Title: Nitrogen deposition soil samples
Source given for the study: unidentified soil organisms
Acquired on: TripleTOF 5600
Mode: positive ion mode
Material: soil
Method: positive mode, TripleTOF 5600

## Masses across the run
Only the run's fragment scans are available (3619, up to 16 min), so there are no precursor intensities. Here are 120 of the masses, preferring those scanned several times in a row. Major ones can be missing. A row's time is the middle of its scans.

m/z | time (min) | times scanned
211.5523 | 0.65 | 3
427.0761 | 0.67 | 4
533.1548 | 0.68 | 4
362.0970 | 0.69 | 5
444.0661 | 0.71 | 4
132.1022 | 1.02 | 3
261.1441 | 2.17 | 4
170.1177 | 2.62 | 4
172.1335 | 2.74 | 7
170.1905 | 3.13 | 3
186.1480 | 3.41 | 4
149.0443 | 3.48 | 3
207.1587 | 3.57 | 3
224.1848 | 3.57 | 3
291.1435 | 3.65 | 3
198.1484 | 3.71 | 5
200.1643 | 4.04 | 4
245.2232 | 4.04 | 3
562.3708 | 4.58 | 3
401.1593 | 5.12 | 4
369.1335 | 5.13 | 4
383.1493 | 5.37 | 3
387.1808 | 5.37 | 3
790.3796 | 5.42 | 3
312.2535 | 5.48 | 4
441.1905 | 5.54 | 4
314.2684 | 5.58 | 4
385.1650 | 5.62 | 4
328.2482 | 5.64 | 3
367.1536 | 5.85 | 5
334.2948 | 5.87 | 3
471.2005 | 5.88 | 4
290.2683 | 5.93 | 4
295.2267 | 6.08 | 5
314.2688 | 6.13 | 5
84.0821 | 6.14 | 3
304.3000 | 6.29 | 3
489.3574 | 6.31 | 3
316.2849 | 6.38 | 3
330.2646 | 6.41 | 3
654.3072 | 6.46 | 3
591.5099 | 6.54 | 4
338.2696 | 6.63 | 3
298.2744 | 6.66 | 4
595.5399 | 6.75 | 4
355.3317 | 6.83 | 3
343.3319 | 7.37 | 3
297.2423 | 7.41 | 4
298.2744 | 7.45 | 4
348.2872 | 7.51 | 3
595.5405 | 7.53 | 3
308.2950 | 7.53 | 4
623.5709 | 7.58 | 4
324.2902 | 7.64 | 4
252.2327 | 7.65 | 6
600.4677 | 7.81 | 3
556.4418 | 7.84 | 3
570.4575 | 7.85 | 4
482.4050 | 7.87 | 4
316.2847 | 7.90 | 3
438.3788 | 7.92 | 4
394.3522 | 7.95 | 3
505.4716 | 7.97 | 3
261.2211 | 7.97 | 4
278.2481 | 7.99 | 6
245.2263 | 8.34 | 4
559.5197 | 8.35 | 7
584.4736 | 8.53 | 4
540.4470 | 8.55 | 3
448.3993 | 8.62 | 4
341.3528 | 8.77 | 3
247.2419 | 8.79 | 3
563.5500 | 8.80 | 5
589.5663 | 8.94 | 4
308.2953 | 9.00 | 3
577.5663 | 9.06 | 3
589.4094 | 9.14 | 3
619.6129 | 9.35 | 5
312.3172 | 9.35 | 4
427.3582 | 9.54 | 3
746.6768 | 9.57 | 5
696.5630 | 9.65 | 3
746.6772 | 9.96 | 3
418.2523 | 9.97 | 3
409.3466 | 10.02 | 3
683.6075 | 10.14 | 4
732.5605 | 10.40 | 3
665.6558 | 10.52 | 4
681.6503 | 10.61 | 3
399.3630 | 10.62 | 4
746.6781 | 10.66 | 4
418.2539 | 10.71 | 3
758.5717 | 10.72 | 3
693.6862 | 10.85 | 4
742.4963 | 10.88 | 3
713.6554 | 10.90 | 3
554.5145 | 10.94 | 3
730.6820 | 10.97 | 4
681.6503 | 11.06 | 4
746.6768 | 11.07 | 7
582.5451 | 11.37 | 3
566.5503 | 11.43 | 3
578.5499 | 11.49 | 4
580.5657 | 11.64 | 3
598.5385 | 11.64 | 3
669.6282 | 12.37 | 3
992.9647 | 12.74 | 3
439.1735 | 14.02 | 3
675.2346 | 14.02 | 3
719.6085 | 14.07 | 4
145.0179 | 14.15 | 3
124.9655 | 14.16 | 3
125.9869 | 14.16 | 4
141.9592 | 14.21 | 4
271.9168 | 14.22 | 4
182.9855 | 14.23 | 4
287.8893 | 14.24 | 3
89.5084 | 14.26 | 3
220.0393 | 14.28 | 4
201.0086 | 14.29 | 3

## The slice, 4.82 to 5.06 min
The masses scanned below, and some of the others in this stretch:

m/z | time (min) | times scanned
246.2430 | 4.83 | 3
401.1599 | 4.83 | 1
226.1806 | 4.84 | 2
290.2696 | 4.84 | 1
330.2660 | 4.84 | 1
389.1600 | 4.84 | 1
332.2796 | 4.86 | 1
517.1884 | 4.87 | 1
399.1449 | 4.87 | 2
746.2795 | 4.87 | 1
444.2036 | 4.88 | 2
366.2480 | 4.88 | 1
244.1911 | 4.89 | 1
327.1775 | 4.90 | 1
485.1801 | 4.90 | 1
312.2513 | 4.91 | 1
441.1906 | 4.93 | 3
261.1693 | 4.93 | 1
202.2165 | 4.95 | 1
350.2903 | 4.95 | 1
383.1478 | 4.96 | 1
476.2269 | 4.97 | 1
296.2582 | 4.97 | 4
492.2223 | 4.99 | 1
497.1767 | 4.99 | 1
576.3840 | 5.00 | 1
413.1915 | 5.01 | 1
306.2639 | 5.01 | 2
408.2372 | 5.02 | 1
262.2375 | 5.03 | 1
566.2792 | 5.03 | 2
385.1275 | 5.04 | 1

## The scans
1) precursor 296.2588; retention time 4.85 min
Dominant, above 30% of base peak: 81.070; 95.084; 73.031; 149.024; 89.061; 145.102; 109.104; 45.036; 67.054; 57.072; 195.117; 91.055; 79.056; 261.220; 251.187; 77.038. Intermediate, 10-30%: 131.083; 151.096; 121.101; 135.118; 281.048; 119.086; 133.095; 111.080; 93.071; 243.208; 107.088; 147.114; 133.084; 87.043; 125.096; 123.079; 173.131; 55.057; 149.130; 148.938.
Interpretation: Composition C18H34NO2+; not identified further.

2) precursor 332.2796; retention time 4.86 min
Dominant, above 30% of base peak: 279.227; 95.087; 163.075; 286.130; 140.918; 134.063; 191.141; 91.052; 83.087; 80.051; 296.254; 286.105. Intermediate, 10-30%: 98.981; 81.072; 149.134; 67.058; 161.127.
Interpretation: Best ion formula, uncertain: C18H38NO4+.

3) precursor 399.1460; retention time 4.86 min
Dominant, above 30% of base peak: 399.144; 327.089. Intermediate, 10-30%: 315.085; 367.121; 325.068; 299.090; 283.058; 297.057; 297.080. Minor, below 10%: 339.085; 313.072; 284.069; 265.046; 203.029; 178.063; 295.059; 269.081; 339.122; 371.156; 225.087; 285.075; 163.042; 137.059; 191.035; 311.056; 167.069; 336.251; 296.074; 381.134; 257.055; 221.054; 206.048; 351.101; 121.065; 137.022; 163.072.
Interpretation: Best ion formula, uncertain: C22H23O7+. This scan alone may not settle the call.

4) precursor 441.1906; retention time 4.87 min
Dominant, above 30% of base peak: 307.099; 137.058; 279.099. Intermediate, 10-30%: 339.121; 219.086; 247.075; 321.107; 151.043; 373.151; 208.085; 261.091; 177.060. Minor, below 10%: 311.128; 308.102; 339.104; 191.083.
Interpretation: Tentatively COc1cc(C2Oc3c(OC)cc(C=CC=O)cc3C2COC(=O)CC(C)C)ccc1O or a related isomer (C25H28O7, [M+H]+). This scan alone may not settle the call. Confidence 0.51.
Candidates for C25H28O7 [M+H]+, with the chance of each: COc1cc(C2Oc3c(OC)cc(C=CC=O)cc3C2COC(=O)CC(C)C)ccc1O 35% | none of these 65%
Peak assignments: m/z 339.121 C20H19O5+ | m/z 339.104 C23H15O3+ | m/z 311.128 C19H19O4+ | m/z 307.099 C19H15O4+ | m/z 261.091 C18H13O2+ | m/z 247.075 C17H11O2+ | m/z 219.086 C9H15O6+

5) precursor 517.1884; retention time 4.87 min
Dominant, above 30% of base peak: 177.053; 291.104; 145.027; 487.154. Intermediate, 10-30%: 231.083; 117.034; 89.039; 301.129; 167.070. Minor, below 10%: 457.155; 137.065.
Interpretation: Best ion formula, uncertain: C30H29O8+. This scan alone may not settle the call.

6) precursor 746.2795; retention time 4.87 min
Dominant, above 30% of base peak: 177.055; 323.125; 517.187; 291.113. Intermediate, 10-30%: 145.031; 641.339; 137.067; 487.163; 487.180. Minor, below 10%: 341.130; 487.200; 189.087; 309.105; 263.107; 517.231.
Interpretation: C40H44NO13+; most likely C40H40O13 as [M+NH4]+. No structure assigned. Confidence 0.93.
Candidates for C40H40O13 [M+NH4]+, with the chance of each: COc1cc(C=CC(=O)OCCC(O)c2cc(OC)c3c(c2)C(COC(=O)C=Cc2ccc(O)c(OC)c2)C(c2ccc(O)c(OC)c2)O3)ccc1O (in silico) 10% | none of these 90%
Peak assignments: m/z 517.187 C30H29O8+ | m/z 487.180 C22H31O12+ | m/z 487.163 C25H27O10+ | m/z 263.107 C18H15O2+ | m/z 177.055 C10H9O3+

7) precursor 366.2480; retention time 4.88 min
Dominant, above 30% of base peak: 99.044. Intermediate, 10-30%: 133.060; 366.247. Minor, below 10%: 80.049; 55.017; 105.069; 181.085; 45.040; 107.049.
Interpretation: [M+NH4]+ of C17H32O7; best candidate, uncertain: C=CC(=O)OCCOCCOCCOCCOCCOCCCC. Confidence 0.61. Likely class: Carboxylic acids and derivatives.
Candidates for C17H32O7 [M+NH4]+, with the chance of each: C=CC(=O)OCCOCCOCCOCCOCCOCCCC 61% | none of these 39%
Peak assignments: m/z 366.247 C17H36NO7+ (precursor) | m/z 181.085 C10H13O3+ | m/z 99.044 C5H7O2+ | m/z 55.017 C3H3O+

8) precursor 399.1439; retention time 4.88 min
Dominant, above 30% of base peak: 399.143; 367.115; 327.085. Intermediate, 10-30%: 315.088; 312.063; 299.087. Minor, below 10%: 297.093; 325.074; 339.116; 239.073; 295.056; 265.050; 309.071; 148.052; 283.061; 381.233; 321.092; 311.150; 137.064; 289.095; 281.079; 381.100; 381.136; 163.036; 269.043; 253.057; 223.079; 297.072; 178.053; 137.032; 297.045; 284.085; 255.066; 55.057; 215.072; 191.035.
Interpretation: C22H23O7+; most likely C22H22O7 as [M+H]+. No structure assigned. Confidence 0.80.
Peak assignments: m/z 399.143 C22H23O7+ (precursor) | m/z 381.136 C22H21O6+ | m/z 327.085 C18H15O6+ | m/z 315.088 C17H15O6+ | m/z 312.063 C17H12O6+• | m/z 297.093 C21H13O2+ | m/z 283.061 C16H11O5+ | m/z 281.079 C17H13O4+ | m/z 265.050 C16H9O4+ | m/z 255.066 C15H11O4+ | m/z 215.072 C13H11O3+ | m/z 191.035 C10H7O4+ | m/z 148.052 C9H8O2+•

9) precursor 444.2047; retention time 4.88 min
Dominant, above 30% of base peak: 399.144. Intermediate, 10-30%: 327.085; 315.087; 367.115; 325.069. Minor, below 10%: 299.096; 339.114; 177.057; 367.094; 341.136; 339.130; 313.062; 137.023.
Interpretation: Ranked ion formulas (unconfirmed): C24H30NO7+, score 0.08.

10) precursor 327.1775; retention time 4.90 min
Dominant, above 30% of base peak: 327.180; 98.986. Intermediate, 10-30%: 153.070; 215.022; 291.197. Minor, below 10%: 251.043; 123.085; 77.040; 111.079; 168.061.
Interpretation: Best ion formula, uncertain: C15H28NaO6+. Another ion of the same compound would help confirm this.

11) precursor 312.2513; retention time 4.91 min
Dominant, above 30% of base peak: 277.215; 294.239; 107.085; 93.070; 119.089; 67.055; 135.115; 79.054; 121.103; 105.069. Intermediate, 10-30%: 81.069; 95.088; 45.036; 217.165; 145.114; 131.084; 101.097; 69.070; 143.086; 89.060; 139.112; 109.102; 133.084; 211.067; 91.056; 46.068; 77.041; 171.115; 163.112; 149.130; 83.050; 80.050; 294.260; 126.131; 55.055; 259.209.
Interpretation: Best ion formula, uncertain: C18H34NO3+. This scan alone may not settle the call.

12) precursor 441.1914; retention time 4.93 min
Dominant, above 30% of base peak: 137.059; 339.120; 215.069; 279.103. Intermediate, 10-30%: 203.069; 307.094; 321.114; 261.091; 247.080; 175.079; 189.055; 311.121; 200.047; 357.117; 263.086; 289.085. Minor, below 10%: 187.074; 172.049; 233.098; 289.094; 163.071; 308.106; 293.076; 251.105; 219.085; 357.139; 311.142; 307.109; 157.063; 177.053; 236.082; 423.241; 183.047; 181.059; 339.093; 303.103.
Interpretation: C25H29O7+; most likely C25H28O7 as [M+H]+. No structure assigned. This scan alone may not settle the call. Confidence 0.77.
Candidates for C25H28O7 [M+H]+, with the chance of each: COc1cc(C2Oc3c(OC)cc(C=CC=O)cc3C2COC(=O)CC(C)C)ccc1O 31% | none of these 69%
Peak assignments: m/z 321.114 C20H17O4+ | m/z 311.142 C23H19O+ | m/z 279.103 C18H15O3+ | m/z 261.091 C18H13O2+ | m/z 251.105 C17H15O2+ | m/z 247.080 C10H15O7+ | m/z 215.069 C13H11O3+ | m/z 200.047 C12H8O3+• | m/z 189.055 C11H9O3+ | m/z 137.059 C8H9O2+

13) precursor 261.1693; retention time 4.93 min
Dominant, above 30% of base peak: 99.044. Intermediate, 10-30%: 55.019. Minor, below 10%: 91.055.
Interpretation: Best ion formula, uncertain: C13H25O5+. Confidence 0.83.
Peak assignments: m/z 99.044 C5H7O2+ | m/z 91.055 C7H7+

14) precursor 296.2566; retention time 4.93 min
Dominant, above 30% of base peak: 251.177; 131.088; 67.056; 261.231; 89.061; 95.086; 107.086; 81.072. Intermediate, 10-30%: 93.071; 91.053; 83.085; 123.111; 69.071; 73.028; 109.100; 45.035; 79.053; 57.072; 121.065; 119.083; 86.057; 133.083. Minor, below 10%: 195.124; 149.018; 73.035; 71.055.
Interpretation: Best ion formula, uncertain: C18H34NO2+. This scan alone may not settle the call. Much of the strong signal is not assigned to this ion.

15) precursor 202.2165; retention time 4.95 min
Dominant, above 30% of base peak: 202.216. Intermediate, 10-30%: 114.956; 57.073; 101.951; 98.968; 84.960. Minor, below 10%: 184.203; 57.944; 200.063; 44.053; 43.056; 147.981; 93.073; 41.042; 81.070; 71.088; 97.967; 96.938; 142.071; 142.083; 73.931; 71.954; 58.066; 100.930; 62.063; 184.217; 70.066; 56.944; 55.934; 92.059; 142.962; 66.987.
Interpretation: Best ion formula, uncertain: C12H28NO+.

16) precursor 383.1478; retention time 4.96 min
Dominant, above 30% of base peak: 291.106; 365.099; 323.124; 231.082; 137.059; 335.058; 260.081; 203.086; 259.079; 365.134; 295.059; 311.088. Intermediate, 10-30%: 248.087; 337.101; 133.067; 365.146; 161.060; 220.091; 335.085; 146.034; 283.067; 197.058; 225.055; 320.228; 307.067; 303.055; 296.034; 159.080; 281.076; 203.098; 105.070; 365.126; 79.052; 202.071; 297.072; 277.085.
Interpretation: Mass differences fit C6H12O6 to 203.086. Small ions: 105.070 C8H9+.

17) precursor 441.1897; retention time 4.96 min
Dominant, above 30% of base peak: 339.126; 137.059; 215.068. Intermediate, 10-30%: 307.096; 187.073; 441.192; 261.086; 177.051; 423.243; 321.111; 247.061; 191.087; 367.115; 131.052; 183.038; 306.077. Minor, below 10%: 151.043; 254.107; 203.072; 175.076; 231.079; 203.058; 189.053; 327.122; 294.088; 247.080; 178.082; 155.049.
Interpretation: Composition C25H29O7+; not identified further. This scan alone may not settle the call.

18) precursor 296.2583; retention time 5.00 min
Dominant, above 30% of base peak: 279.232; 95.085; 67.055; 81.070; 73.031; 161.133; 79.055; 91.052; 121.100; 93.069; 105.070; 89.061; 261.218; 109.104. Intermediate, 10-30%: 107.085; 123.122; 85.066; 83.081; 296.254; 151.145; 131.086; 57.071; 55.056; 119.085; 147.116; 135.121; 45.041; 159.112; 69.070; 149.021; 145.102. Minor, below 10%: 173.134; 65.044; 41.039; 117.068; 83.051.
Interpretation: Composition C18H34NO2+; not identified further. Confidence 0.99.
Peak assignments: m/z 279.232 C18H31O2+ | m/z 161.133 C12H17+ | m/z 145.102 C11H13+ | m/z 131.086 C10H11+ | m/z 119.085 C9H11+ | m/z 107.085 C8H11+ | m/z 105.070 C8H9+ | m/z 95.085 C7H11+ | m/z 93.069 C7H9+ | m/z 81.070 C6H9+ | m/z 79.055 C6H7+ | m/z 69.070 C5H9+ | m/z 67.055 C5H7+ | m/z 41.039 C3H5+

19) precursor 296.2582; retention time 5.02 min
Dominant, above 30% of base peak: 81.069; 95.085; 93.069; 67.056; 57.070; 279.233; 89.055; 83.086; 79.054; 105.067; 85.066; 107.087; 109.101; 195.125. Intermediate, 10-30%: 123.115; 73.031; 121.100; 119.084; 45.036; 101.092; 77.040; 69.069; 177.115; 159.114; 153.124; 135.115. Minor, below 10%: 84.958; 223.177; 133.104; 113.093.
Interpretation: Composition C18H34NO2+; not identified further. Confidence 0.98.
Peak assignments: m/z 279.233 C18H31O2+ | m/z 121.100 C9H13+ | m/z 109.101 C8H13+ | m/z 107.087 C8H11+ | m/z 95.085 C7H11+ | m/z 93.069 C7H9+ | m/z 83.086 C6H11+ | m/z 81.069 C6H9+ | m/z 79.054 C6H7+ | m/z 77.040 C6H5+ | m/z 69.069 C5H9+ | m/z 57.070 C4H9+

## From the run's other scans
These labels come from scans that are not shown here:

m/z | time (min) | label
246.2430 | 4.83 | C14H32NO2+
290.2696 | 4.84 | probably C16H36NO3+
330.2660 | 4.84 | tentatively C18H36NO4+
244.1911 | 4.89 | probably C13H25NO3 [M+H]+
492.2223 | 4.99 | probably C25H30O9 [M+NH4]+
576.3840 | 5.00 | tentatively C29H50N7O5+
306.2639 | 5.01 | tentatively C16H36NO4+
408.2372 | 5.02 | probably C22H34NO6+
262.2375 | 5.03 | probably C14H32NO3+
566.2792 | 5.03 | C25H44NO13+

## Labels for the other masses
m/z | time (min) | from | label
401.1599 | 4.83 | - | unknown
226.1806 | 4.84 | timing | probably [M+H-H2O]+ of the molecule that gives 244.1911 (C13H25NO3)
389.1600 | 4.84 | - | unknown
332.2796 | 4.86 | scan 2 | tentatively C18H38NO4+
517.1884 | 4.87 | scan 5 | tentatively C30H29O8+
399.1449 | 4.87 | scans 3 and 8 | probably C22H22O7 [M+H]+
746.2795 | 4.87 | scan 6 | probably C40H40O13 [M+NH4]+
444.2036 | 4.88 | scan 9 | unknown
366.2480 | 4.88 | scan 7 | tentatively C=CC(=O)OCCOCCOCCOCCOCCOCCCC, C17H32O7 [M+NH4]+, usually a lab contaminant
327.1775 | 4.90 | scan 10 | tentatively C15H28NaO6+
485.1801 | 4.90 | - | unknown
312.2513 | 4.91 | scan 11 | tentatively C18H34NO3+
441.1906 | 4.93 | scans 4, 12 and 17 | tentatively COc1cc(C2Oc3c(OC)cc(C=CC=O)cc3C2COC(=O)CC(C)C)ccc1O or an isomer, C25H28O7 [M+H]+
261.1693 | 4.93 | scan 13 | tentatively C13H25O5+
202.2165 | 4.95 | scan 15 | tentatively C12H28NO+
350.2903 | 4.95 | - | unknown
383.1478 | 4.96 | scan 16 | unknown
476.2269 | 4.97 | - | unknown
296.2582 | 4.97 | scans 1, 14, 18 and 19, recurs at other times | probably C18H34NO2+ (perhaps background, or a peak's tail)
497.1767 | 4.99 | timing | probably [M+Na]+ of the molecule that gives 492.2223 (C25H30O9)
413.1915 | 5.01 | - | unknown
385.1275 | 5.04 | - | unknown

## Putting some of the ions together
- At 4.89 min, 2 masses probably come from one molecule, C13H25NO3: 244.1911 [M+H]+ and 226.1806 [M+H-H2O]+.
- At 4.99 min, 2 masses probably come from one molecule, C25H30O9: 492.2223 [M+NH4]+ and 497.1767 [M+Na]+.